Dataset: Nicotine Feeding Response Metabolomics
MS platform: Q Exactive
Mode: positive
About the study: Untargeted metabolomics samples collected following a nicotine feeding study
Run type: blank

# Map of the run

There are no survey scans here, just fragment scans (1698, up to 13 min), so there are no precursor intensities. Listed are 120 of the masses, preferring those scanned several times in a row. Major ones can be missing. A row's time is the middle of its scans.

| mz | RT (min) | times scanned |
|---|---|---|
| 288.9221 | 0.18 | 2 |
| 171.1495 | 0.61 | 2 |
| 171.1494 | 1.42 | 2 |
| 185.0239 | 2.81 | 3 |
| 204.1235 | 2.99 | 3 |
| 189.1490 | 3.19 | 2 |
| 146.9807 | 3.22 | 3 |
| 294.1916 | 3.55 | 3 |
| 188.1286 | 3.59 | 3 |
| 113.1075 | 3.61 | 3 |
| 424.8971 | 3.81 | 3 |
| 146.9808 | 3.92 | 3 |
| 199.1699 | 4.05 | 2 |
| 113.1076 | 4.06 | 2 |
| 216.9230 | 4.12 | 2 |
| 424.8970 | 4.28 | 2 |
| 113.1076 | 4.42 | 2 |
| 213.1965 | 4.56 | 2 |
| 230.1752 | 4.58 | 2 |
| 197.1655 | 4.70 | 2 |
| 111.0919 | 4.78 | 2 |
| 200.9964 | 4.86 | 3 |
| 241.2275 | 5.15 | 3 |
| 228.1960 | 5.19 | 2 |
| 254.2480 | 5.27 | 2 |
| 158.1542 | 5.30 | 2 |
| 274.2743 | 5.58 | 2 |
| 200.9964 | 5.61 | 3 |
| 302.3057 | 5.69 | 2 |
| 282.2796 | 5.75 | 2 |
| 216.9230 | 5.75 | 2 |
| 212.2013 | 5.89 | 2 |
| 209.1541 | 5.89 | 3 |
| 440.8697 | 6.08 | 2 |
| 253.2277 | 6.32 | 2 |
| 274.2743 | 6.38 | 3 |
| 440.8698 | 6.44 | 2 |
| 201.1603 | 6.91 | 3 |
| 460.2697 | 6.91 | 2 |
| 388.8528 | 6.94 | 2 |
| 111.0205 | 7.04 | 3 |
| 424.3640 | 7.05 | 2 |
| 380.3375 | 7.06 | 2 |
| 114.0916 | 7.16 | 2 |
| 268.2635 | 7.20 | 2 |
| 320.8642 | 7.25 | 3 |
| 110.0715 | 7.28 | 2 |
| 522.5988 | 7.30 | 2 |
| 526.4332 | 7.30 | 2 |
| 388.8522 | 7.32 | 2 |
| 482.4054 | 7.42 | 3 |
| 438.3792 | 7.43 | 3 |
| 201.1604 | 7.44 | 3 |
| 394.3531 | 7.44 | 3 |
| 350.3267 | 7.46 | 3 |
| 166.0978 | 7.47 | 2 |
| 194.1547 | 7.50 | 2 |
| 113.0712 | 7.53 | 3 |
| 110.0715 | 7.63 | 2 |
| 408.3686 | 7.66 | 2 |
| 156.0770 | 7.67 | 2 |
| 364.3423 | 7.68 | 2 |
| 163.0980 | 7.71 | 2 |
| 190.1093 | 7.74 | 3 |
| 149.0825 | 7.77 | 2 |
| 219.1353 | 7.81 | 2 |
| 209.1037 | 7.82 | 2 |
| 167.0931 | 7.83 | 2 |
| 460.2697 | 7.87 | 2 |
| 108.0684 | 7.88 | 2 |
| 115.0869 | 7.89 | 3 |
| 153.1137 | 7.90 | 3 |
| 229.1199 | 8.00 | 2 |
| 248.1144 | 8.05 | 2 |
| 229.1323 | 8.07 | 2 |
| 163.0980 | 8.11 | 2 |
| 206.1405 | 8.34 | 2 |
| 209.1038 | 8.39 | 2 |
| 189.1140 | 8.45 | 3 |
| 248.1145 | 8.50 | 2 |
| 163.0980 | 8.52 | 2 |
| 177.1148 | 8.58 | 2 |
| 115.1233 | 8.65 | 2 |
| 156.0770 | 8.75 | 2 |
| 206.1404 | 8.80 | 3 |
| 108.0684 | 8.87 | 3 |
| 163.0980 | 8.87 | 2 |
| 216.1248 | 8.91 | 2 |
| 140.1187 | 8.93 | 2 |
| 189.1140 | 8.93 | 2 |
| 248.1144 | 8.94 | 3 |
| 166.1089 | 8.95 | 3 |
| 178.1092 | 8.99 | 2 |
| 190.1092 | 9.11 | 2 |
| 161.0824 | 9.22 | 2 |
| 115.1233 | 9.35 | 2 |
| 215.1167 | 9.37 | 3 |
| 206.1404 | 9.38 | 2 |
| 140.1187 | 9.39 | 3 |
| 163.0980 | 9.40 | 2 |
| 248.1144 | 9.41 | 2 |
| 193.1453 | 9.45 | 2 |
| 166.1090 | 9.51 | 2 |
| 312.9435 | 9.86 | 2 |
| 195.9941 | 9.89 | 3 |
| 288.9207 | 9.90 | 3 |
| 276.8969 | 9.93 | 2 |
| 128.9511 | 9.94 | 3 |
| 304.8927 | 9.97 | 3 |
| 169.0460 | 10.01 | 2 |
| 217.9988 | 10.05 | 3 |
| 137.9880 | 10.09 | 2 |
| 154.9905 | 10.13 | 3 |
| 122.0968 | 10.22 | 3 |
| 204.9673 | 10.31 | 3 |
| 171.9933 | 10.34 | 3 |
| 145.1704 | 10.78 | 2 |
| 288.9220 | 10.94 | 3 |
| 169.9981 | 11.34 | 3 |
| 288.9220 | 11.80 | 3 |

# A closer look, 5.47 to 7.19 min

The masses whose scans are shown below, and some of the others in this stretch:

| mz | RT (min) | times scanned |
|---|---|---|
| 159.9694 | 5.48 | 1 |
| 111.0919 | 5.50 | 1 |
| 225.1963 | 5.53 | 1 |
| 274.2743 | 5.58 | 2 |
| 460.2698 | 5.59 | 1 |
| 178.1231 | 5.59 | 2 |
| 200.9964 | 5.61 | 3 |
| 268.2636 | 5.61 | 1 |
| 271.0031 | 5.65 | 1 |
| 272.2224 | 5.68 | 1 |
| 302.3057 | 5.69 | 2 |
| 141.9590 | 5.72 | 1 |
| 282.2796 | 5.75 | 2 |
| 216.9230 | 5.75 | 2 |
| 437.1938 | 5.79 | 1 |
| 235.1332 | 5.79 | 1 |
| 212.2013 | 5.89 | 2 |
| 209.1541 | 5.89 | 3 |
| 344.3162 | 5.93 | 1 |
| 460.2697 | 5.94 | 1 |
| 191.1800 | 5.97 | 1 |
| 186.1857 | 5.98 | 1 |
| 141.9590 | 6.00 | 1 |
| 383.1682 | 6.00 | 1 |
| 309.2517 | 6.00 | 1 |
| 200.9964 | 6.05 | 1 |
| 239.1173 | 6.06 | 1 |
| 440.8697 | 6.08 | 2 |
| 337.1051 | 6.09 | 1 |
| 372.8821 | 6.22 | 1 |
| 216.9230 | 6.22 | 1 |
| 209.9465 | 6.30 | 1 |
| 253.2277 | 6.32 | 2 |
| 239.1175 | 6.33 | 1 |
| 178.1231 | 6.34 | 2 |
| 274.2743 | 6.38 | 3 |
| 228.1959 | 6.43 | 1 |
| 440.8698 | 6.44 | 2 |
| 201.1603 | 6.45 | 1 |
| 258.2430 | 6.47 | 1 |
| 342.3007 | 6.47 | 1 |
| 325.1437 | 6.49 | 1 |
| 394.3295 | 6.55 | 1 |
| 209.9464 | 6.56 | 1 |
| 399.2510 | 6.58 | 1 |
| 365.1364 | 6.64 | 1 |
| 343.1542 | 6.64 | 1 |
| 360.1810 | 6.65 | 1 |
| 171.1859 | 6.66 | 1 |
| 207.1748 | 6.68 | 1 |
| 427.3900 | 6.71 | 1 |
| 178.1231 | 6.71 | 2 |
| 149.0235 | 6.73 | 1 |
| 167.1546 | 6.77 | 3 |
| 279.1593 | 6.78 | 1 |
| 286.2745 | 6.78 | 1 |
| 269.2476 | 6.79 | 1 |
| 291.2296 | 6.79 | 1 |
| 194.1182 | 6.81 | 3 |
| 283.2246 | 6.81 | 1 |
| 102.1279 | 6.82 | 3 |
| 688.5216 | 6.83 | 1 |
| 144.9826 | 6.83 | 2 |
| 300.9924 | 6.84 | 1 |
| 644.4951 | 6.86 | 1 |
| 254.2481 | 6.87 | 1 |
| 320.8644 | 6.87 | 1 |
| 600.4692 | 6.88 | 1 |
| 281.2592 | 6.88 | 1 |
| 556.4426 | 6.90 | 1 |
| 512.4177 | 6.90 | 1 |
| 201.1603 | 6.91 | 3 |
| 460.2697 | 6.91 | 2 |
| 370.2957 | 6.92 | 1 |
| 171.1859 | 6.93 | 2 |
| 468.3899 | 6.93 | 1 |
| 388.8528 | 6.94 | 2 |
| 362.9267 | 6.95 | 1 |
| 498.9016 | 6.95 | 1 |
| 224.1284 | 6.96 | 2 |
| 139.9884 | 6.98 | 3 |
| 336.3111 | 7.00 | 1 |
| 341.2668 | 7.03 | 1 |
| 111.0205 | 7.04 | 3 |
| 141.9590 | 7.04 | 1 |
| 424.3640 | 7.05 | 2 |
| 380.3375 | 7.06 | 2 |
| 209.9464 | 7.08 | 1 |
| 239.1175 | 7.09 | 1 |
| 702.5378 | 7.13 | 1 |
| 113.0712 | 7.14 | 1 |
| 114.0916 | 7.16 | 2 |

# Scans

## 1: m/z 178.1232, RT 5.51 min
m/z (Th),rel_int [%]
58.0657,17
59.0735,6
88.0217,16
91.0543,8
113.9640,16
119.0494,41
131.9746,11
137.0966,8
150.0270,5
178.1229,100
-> Ion formula C11H16NO+; adduct and structure open.
Annotated peaks:
  58.0657: C3H8N+
  91.0543: C7H7+
  119.0494: C8H7O+
  137.0966: C9H13O+
  178.1229: precursor

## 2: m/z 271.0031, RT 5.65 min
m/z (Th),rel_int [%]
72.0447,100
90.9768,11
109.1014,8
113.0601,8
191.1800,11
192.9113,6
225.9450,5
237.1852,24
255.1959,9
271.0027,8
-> Likely formula C10H10N2OS3 ([M+H]+, ion C10H11N2OS3+). Likely class: Benzothiazoles.
Annotated peaks:
  72.0447: C3H6NO+
  271.0027: precursor
Possible structures for C10H10N2OS3 [M+H]+ (probability):
  CN(C)C(=O)SSc1nc2ccccc2s1 (in silico) (20%)
  not listed (80%)

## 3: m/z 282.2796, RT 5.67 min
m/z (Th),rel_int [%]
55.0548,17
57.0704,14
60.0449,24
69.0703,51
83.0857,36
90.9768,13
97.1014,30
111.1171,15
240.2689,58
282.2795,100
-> Ion formula C18H36NO+; adduct and structure open.
Annotated peaks:
  55.0548: C4H7+
  57.0704: C4H9+
  60.0449: C2H6NO+
  69.0703: C5H9+
  83.0857: C6H11+
  97.1014: C7H13+
  111.1171: C8H15+
  240.2689: C16H34N+
  282.2795: precursor
Possible structures (probability):
  N-[(E)-hexadec-2-enyl]acetamide, CCCCCCCCCCCCCC=CCNC(C)=O as [M+H]+ (37%)
  N-[(2S,3R)-3-hydroxyhexadecan-2-yl]acetamide, CCCCCCCCCCCCCC(O)C(C)NC(C)=O as [M+H-H2O]+ (8%)
  not listed (55%)

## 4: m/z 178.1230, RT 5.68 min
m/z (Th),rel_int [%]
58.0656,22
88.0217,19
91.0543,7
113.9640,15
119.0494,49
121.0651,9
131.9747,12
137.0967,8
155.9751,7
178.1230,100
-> Ion formula C11H16NO+; adduct and structure open.
Annotated peaks:
  58.0656: C3H8N+
  91.0543: C7H7+
  119.0494: C8H7O+
  121.0651: C8H9O+
  137.0967: C9H13O+
  178.1230: precursor

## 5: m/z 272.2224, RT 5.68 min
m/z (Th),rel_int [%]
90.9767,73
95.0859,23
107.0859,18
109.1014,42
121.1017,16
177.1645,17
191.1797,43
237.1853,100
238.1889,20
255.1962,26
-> Likely formula C15H26O3 ([M+NH4]+, ion C15H30NO3+).
Annotated peaks:
  95.0859: C7H11+
  107.0859: C8H11+
  109.1014: C8H13+
  121.1017: C9H13+
  177.1645: C13H21+
  191.1797: C14H23+
  237.1853: C15H25O2+
  255.1962: C15H27O3+

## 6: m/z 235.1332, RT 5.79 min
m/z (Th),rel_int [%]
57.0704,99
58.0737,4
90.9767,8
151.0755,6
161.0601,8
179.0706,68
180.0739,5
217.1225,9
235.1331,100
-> Likely formula C14H18O3 ([M+H]+, ion C14H19O3+).
Annotated peaks:
  57.0704: C4H9+
  151.0755: C9H11O2+
  161.0601: C10H9O2+
  179.0706: C10H11O3+
  217.1225: C14H17O2+
  235.1331: precursor
Possible structures for C14H18O3 [M+H]+ (probability):
  7-tert-butyl-5,8-dihydroxy-3,4-dihydro-2H-naphthalen-1-one, CC(C)(C)c1cc(O)c2c(c1O)C(=O)CCC2 (9%)
  1-(3-acetyl-5-tert-butyl-2-hydroxyphenyl)ethanone, CC(=O)c1cc(C(C)(C)C)cc(C(C)=O)c1O (4%)
  CC(C)(C)c1cc(C(=O)O)c(O)c2c1CCC2 (4%)
  not listed (83%)

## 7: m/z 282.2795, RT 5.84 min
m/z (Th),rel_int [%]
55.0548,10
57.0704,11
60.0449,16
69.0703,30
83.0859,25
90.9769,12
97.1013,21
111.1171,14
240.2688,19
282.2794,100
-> Ion formula C18H36NO+; adduct and structure open.
Annotated peaks:
  55.0548: C4H7+
  57.0704: C4H9+
  60.0449: C2H6NO+
  69.0703: C5H9+
  83.0859: C6H11+
  97.1013: C7H13+
  111.1171: C8H15+
  240.2688: C16H34N+
  282.2794: precursor
Possible structures (probability):
  N-[(E)-hexadec-2-enyl]acetamide, CCCCCCCCCCCCCC=CCNC(C)=O as [M+H]+ (38%)
  N-[(2S,3R)-3-hydroxyhexadecan-2-yl]acetamide, CCCCCCCCCCCCCC(O)C(C)NC(C)=O as [M+H-H2O]+ (8%)
  not listed (54%)

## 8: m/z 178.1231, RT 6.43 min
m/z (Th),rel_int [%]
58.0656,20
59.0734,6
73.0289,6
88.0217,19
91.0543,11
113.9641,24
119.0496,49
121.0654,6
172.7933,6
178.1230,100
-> Ion formula C11H16NO+; adduct and structure open.
Annotated peaks:
  58.0656: C3H8N+
  91.0543: C7H7+
  119.0496: C8H7O+
  121.0654: C8H9O+
  178.1230: precursor
Possible structures for C11H16NO [M]+ (probability):
  trimethyl(phenacyl)azanium, C[N+](C)(C)CC(=O)c1ccccc1 (26%)
  (2-formylphenyl)methyl-trimethylazanium, C[N+](C)(C)Cc1ccccc1C=O (20%)
  (3-formylphenyl)methyl-trimethylazanium, C[N+](C)(C)Cc1cccc(C=O)c1 (13%)
  [(E)-2-(4-hydroxyphenyl)ethenyl]-trimethylazanium, C[N+](C)(C)C=Cc1ccc(O)cc1 (12%)
  (4-formylphenyl)methyl-trimethylazanium, C[N+](C)(C)Cc1ccc(C=O)cc1 (5%)
  not listed (24%)

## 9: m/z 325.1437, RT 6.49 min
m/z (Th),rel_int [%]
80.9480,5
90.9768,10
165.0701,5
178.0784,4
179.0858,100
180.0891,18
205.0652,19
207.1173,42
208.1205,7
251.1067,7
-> Ion formula C20H21O4+; adduct and structure open.
Annotated peaks:
  165.0701: C13H9+
  179.0858: C14H11+
  205.0652: C15H9O+
  207.1173: C16H15+
  251.1067: C17H15O2+

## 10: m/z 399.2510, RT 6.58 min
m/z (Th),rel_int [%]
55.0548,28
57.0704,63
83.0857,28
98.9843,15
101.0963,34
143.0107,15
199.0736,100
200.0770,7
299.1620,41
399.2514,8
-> Best structure, with high confidence: Tri(butoxyethyl)phosphate, CCCCOCCOP(=O)(OCCOCCCC)OCCOCCCC (C18H39O7P, [M+H]+). Likely class: Organic phosphoric acids and derivatives.
Annotated peaks:
  55.0548: C4H7+
  57.0704: C4H9+ (piece *CCCC)
  83.0857: C6H11+
  98.9843: H4O4P+
  101.0963: C6H13O+ (piece *CCOCCCC)
  143.0107: C2H8O5P+
  199.0736: C6H16O5P+
  299.1620: C12H28O6P+ (piece *OP(=O)(OCCOCCCC)OCCOCCCC)
  399.2514: precursor
Possible structures for C18H39O7P [M+H]+ (probability):
  Tri(butoxyethyl)phosphate, CCCCOCCOP(=O)(OCCOCCCC)OCCOCCCC (97%)
  not listed (3%)

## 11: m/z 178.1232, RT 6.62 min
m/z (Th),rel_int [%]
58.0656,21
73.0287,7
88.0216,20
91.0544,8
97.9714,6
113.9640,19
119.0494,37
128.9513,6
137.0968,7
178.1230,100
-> Ion formula C11H16NO+; adduct and structure open.
Annotated peaks:
  58.0656: C3H8N+
  91.0544: C7H7+
  119.0494: C8H7O+
  137.0968: C9H13O+
  178.1230: precursor
Possible structures for C11H16NO [M]+ (probability):
  trimethyl(phenacyl)azanium, C[N+](C)(C)CC(=O)c1ccccc1 (26%)
  (2-formylphenyl)methyl-trimethylazanium, C[N+](C)(C)Cc1ccccc1C=O (20%)
  (3-formylphenyl)methyl-trimethylazanium, C[N+](C)(C)Cc1cccc(C=O)c1 (13%)
  [(E)-2-(4-hydroxyphenyl)ethenyl]-trimethylazanium, C[N+](C)(C)C=Cc1ccc(O)cc1 (12%)
  (4-formylphenyl)methyl-trimethylazanium, C[N+](C)(C)Cc1ccc(C=O)cc1 (5%)
  not listed (24%)

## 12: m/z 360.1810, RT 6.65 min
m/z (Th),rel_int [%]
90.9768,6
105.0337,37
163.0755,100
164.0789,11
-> Ion formula C20H26NO5+; adduct and structure open. Another ion of the same compound would help confirm this.
Annotated peaks:
  105.0337: C7H5O+
  163.0755: C10H11O2+

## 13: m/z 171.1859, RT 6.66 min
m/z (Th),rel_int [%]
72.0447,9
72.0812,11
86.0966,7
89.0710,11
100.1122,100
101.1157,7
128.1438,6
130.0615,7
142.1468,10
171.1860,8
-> Likely formula C10H22N2 ([M+H]+, ion C10H23N2+).
Annotated peaks:
  72.0812: C4H10N+
  86.0966: C5H12N+
  100.1122: C6H14N+
  128.1438: C8H18N+
  171.1860: precursor

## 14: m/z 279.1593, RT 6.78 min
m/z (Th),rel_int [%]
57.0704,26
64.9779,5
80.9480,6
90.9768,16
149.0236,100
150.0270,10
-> Tentatively Dibutyl phthalate, CCCCOC(=O)c1ccccc1C(=O)OCCCC or a related isomer (C16H22O4, [M+H]+). Likely class: Benzene and substituted derivatives. This scan alone may not settle the call.
Annotated peaks:
  57.0704: C4H9+
  149.0236: C8H5O3+

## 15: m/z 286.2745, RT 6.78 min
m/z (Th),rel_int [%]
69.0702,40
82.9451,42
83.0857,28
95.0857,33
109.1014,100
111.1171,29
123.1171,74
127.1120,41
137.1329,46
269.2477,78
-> Likely formula C17H32O2 ([M+NH4]+, ion C17H36NO2+).
Annotated peaks:
  69.0702: C5H9+
  83.0857: C6H11+
  95.0857: C7H11+
  109.1014: C8H13+
  111.1171: C8H15+
  123.1171: C9H15+
  127.1120: C8H15O+
  137.1329: C10H17+
  269.2477: C17H33O2+

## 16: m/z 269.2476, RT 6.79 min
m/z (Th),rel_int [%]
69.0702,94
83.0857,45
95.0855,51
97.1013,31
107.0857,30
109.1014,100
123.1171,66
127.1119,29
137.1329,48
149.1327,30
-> Appears at about the same time as scan 15, and the two masses fit one molecule, C17H32O2, as [M+NH4]+ there and [M+H]+ here. So this ion is probably C17H33O2+.
Annotated peaks:
  69.0702: C5H9+
  83.0857: C6H11+
  95.0855: C7H11+
  97.1013: C7H13+
  107.0857: C8H11+
  109.1014: C8H13+
  123.1171: C9H15+
  127.1119: C8H15O+
  137.1329: C10H17+

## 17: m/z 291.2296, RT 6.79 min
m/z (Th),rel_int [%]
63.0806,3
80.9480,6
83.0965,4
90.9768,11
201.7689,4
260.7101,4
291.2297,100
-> Elutes with scan 15, and the two masses fit one molecule, C17H32O2, as [M+NH4]+ there and [M+Na]+ here. So this ion is probably C17H32NaO2+.

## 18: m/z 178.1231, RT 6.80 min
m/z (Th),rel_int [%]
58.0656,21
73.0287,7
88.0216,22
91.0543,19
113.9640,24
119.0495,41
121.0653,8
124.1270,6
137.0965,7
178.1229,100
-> Ion formula C11H16NO+; adduct and structure open.
Annotated peaks:
  58.0656: C3H8N+
  91.0543: C7H7+
  119.0495: C8H7O+
  121.0653: C8H9O+
  137.0965: C9H13O+
  178.1229: precursor
Possible structures for C11H16NO [M]+ (probability):
  trimethyl(phenacyl)azanium, C[N+](C)(C)CC(=O)c1ccccc1 (26%)
  (2-formylphenyl)methyl-trimethylazanium, C[N+](C)(C)Cc1ccccc1C=O (20%)
  (3-formylphenyl)methyl-trimethylazanium, C[N+](C)(C)Cc1cccc(C=O)c1 (13%)
  [(E)-2-(4-hydroxyphenyl)ethenyl]-trimethylazanium, C[N+](C)(C)C=Cc1ccc(O)cc1 (12%)
  (4-formylphenyl)methyl-trimethylazanium, C[N+](C)(C)Cc1ccc(C=O)cc1 (5%)
  not listed (24%)

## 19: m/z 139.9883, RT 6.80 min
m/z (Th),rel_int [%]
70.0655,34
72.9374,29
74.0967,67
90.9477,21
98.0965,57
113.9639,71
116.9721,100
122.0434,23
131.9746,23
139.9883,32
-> Reads as inorganic or metal-containing ion. This scan alone may not settle the call.

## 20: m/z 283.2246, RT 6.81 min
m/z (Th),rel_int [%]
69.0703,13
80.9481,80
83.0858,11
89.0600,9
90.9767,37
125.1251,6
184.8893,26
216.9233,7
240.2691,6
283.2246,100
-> Reads as inorganic or metal-containing ion. This scan alone may not settle the call.

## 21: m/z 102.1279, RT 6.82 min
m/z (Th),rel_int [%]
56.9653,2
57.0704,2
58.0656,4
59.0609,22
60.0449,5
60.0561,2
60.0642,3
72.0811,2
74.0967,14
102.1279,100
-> Ion formula C6H16N+; adduct and structure open.

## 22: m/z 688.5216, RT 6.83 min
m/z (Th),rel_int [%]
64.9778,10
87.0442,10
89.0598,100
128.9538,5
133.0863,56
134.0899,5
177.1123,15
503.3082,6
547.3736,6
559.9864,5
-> Likely formula C34H70O12 ([M+NH4]+, ion C34H74NO12+). Likely class: Organooxygen compounds. This scan alone may not settle the call.
Annotated peaks:
  87.0442: C4H7O2+
  89.0598: C4H9O2+
  133.0863: C6H13O3+
  177.1123: C8H17O4+
  503.3082: C22H47O12+
Possible structures for C34H70O12 [M+NH4]+ (probability):
  CCCCCCCCCCCCOCCOCCOCCOCCOCCOCCOCCOCCOCCOCCOCCO (36%)
  not listed (64%)

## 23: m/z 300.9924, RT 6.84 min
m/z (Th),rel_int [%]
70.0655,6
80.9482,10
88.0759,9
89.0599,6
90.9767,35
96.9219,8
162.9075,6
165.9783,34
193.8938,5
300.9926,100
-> Reads as inorganic or metal-containing ion.

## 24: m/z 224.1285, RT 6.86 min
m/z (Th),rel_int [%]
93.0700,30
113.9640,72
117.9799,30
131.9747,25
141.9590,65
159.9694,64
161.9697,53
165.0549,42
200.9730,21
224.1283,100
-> Best ion formula, uncertain: C12H18NO3+. The call may need more than this one scan. Much of the strong signal is not assigned to this ion.

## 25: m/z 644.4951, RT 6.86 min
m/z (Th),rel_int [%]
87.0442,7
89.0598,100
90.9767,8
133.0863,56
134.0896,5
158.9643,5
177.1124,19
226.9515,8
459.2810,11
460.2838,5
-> Likely formula C32H66O11 ([M+NH4]+, ion C32H70NO11+). Likely class: Organooxygen compounds.
Annotated peaks:
  87.0442: C4H7O2+
  89.0598: C4H9O2+
  133.0863: C6H13O3+
  177.1124: C8H17O4+
  459.2810: C20H43O11+
Possible structures for C32H66O11 [M+NH4]+ (probability):
  CCCCCCCCCCCCOCCOCCOCCOCCOCCOCCOCCOCCOCCOCCO (37%)
  CC(C)CC(C)CC(CC(C)C)OCCOCCOCCOCCOCCOCCOCCOCCOCCOCCO (6%)
  CCCCCCCCCCC(C)OCCOCCOCCOCCOCCOCCOCCOCCOCCOCCO (in silico) (4%)
  not listed (53%)

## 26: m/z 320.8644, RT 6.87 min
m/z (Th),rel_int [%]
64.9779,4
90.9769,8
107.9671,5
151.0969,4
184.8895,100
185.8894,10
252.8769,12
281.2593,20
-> Reads as inorganic or metal-containing ion.

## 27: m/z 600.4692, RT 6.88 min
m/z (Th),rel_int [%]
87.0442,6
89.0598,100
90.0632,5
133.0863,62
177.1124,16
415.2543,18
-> [M+NH4]+ of C30H62O10; probably Polidocanol, CCCCCCCCCCCCOCCOCCOCCOCCOCCOCCOCCOCCOCCO or a near isomer. Likely class: Organooxygen compounds.
Annotated peaks:
  87.0442: C4H7O2+
  89.0598: C4H9O2+
  133.0863: C6H13O3+
  177.1124: C8H17O4+
  415.2543: C18H39O10+

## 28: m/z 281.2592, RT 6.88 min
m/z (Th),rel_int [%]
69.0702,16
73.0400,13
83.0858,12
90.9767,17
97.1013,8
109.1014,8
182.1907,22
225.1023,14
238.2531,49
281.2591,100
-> Likely formula C17H32N2O ([M+H]+, ion C17H33N2O+).
Annotated peaks:
  69.0702: C5H9+
  73.0400: C2H5N2O+
  83.0858: C6H11+
  97.1013: C7H13+
  109.1014: C8H13+
  182.1907: C12H24N+
  238.2531: C16H32N+
  281.2591: precursor

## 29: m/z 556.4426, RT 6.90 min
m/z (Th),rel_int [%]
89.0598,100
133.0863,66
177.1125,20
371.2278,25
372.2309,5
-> [M+NH4]+ of C28H58O9; probably Octaethylene glycol monododecyl ether, CCCCCCCCCCCCOCCOCCOCCOCCOCCOCCOCCOCCO or a near isomer. Likely class: Organooxygen compounds.
Annotated peaks:
  89.0598: C4H9O2+
  133.0863: C6H13O3+
  177.1125: C8H17O4+
  371.2278: C16H35O9+

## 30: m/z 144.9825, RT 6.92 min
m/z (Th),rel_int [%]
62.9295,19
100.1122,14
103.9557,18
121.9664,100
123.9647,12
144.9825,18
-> Reads as inorganic or metal-containing ion.

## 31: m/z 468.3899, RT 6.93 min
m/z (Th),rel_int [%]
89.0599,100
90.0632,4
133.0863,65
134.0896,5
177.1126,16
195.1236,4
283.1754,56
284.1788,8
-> Likely formula C24H50O7 ([M+NH4]+, ion C24H54NO7+). Likely class: Organooxygen compounds.
Annotated peaks:
  195.1236: C8H19O5+
  283.1754: C12H27O7+
Possible structures for C24H50O7 [M+NH4]+ (probability):
  Hexaethylene glycol monododecyl ether, CCCCCCCCCCCCOCCOCCOCCOCCOCCOCCO (38%)
  CCCCCCCCCCC(C)OCCOCCOCCOCCOCCOCCO (in silico) (5%)
  not listed (57%)

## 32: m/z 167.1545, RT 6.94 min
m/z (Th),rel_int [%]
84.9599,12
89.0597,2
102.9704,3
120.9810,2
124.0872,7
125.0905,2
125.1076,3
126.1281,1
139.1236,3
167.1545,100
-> Best ion formula, uncertain: C10H19N2+. The call may need more than this one scan.

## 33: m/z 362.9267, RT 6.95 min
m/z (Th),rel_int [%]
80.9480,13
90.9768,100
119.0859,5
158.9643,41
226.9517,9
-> Reads as salt cluster ion.

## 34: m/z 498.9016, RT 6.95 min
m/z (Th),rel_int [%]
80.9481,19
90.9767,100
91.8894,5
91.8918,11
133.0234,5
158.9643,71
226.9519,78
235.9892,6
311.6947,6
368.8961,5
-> Reads as salt cluster ion.

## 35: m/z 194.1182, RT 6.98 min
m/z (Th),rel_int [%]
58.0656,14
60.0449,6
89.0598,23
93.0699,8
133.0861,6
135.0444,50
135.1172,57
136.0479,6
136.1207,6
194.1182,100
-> Best ion formula, uncertain: C11H16NO2+.
Annotated peaks:
  58.0656: C3H8N+
  60.0449: C2H6NO+
  93.0699: C7H9+
  135.0444: C8H7O2+
  135.1172: C10H15+
  194.1182: precursor

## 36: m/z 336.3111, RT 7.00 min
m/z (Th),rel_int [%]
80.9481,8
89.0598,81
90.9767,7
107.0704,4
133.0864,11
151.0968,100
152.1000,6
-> [M+NH4]+ of C18H38O4; probably Triethylene Glycol Monododecyl Ether, CCCCCCCCCCCCOCCOCCOCCO or a near isomer. Likely class: Organooxygen compounds.
Annotated peaks:
  107.0704: C4H11O3+
  151.0968: C6H15O4+

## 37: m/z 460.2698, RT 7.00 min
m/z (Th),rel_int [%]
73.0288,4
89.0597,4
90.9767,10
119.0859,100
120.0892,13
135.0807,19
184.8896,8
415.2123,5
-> Best ion formula, uncertain: C24H39NNaO6+. Another ion of the same compound would help confirm this.
Annotated peaks:
  73.0288: C3H5O2+
  119.0859: C9H11+
  135.0807: C9H11O+
  415.2123: C22H32NaO6+

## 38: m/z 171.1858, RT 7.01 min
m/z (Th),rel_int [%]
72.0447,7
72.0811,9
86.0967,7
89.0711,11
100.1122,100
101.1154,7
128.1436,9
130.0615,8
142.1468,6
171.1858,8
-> Likely formula C10H22N2 ([M+H]+, ion C10H23N2+).
Annotated peaks:
  72.0811: C4H10N+
  86.0967: C5H12N+
  100.1122: C6H14N+
  128.1436: C8H18N+
  171.1858: precursor

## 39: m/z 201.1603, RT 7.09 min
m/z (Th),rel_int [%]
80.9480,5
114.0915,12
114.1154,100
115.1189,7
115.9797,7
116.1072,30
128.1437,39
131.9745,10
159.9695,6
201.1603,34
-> Best ion formula, uncertain: C10H21N2O2+. The call may need more than this one scan.
Annotated peaks:
  114.0915: C6H12NO+
  116.1072: C6H14NO+
  128.1437: C8H18N+
  201.1603: precursor

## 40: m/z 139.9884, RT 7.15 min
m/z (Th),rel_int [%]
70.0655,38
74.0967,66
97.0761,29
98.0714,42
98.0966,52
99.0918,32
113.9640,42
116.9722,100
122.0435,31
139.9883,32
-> Reads as inorganic or metal-containing ion. This scan alone may not settle the call.

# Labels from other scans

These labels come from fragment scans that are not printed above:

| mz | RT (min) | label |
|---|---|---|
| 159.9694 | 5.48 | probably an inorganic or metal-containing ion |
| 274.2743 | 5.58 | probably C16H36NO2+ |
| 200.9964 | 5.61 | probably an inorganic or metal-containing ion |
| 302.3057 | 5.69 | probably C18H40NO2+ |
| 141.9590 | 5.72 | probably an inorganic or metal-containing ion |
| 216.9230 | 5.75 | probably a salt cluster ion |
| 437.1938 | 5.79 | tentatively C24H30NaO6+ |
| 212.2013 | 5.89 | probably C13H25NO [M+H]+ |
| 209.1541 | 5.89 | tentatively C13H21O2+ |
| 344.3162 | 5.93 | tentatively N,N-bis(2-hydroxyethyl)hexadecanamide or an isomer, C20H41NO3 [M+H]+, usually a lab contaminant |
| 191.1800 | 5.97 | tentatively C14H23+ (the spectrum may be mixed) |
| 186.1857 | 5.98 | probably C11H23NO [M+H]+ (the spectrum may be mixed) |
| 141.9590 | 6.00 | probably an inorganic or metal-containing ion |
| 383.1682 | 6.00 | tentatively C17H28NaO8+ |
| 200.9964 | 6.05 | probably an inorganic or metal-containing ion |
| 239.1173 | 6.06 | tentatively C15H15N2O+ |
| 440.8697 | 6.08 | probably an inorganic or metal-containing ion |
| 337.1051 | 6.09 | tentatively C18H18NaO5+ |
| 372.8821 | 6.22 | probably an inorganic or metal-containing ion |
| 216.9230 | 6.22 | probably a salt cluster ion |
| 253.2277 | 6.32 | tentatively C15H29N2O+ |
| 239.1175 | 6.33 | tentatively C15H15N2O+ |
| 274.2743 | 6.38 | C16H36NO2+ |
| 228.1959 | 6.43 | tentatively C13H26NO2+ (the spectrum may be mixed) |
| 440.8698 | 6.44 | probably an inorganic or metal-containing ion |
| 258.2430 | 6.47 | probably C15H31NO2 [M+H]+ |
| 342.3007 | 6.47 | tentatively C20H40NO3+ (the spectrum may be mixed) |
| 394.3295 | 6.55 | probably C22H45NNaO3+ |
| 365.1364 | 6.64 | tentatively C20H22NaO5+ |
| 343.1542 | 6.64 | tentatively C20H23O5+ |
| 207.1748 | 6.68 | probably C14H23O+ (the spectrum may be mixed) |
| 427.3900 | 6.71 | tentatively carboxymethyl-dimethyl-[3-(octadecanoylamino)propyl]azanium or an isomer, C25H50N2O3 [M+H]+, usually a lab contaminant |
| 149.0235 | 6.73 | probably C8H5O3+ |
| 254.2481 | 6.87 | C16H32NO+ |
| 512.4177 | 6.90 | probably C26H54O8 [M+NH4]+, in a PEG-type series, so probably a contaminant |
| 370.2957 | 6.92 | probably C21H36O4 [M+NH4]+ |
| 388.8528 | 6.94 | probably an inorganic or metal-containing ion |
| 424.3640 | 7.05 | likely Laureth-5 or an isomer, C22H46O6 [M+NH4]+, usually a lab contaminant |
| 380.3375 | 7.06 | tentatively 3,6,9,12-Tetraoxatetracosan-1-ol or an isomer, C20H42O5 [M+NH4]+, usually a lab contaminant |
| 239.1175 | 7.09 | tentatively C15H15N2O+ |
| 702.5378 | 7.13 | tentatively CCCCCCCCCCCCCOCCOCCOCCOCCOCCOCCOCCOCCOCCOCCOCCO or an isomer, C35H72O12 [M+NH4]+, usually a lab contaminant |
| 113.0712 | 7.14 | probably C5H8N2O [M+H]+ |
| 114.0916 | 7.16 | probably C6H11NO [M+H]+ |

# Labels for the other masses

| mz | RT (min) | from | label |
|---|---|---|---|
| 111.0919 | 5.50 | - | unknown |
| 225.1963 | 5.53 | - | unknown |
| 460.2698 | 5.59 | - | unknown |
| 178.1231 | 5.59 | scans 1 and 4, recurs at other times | C11H16NO+ (perhaps background, or a peak's tail) |
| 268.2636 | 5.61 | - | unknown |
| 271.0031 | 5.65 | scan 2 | probably C10H10N2OS3 [M+H]+ |
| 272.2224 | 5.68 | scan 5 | probably C15H26O3 [M+NH4]+ |
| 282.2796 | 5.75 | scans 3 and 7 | C18H36NO+ |
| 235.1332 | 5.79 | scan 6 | probably C14H18O3 [M+H]+ |
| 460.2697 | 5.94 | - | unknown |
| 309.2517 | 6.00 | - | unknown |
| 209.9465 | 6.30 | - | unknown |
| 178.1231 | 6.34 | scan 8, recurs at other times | C11H16NO+ (perhaps background, or a peak's tail) |
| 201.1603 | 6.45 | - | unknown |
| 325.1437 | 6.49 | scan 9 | C20H21O4+ |
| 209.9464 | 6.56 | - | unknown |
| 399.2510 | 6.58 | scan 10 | Tri(butoxyethyl)phosphate, C18H39O7P [M+H]+, usually a lab contaminant |
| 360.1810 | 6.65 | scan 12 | probably C20H26NO5+ |
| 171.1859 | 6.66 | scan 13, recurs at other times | probably C10H22N2 [M+H]+ (perhaps background, or a peak's tail) |
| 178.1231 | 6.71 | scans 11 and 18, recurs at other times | C11H16NO+ (perhaps background, or a peak's tail) |
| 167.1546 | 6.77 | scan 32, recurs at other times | tentatively C10H19N2+ (perhaps background, or a peak's tail) |
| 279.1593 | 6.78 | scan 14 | tentatively Dibutyl phthalate or an isomer, C16H22O4 [M+H]+, usually a lab contaminant |
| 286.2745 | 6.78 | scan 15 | probably C17H32O2 [M+NH4]+ |
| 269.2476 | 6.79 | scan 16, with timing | probably [M+H]+ of the molecule that gives 286.2745 (C17H32O2) |
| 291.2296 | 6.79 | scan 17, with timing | probably [M+Na]+ of the molecule that gives 286.2745 (C17H32O2) |
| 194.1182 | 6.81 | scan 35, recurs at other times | tentatively C11H16NO2+ (perhaps background, or a peak's tail) |
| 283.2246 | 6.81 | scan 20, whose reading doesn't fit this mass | unknown |
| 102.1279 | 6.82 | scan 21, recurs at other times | probably C6H16N+ (perhaps background, or a peak's tail) |
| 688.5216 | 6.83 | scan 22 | probably C34H70O12 [M+NH4]+, in a PEG-type series, so probably a contaminant |
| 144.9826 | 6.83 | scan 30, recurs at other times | probably an inorganic or metal-containing ion (perhaps background, or a peak's tail) |
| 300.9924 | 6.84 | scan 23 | probably an inorganic or metal-containing ion |
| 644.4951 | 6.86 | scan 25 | probably C32H66O11 [M+NH4]+, in a PEG-type series, so probably a contaminant |
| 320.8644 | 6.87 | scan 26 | probably an inorganic or metal-containing ion |
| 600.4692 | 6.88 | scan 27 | likely Polidocanol or an isomer, C30H62O10 [M+NH4]+, usually a lab contaminant |
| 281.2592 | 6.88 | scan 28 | probably C17H32N2O [M+H]+ |
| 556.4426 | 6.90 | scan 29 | likely Octaethylene glycol monododecyl ether or an isomer, C28H58O9 [M+NH4]+, usually a lab contaminant |
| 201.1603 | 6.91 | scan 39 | tentatively C10H21N2O2+ |
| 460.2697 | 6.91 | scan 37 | tentatively C24H39NNaO6+ |
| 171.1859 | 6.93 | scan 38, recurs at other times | probably C10H22N2 [M+H]+ (perhaps background, or a peak's tail) |
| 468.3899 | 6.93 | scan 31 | probably C24H50O7 [M+NH4]+, in a PEG-type series, so probably a contaminant |
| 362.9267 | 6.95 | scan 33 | probably a salt cluster ion |
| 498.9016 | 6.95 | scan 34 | probably a salt cluster ion |
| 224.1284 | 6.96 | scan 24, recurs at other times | tentatively C12H18NO3+ (the spectrum may be mixed) (perhaps background, or a peak's tail) |
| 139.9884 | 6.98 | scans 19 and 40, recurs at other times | probably an inorganic or metal-containing ion (perhaps background, or a peak's tail) |
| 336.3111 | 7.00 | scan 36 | likely Triethylene Glycol Monododecyl Ether or an isomer, C18H38O4 [M+NH4]+, usually a lab contaminant |
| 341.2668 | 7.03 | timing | probably [M+Na]+ of the molecule that gives 336.3111 (likely Triethylene Glycol Monododecyl Ether or an isomer), usually a lab contaminant |
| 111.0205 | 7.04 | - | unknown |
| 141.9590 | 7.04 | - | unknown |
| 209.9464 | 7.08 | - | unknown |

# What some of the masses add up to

- At 6.78 min, 3 masses probably come from one molecule, C17H32O2: 286.2745 [M+NH4]+, 269.2476 [M+H]+ and 291.2296 [M+Na]+.
- At 7.00 min, 2 masses probably come from one molecule, likely Triethylene Glycol Monododecyl Ether or an isomer (C18H38O4), usually a lab contaminant: 336.3111 [M+NH4]+ and 341.2668 [M+Na]+.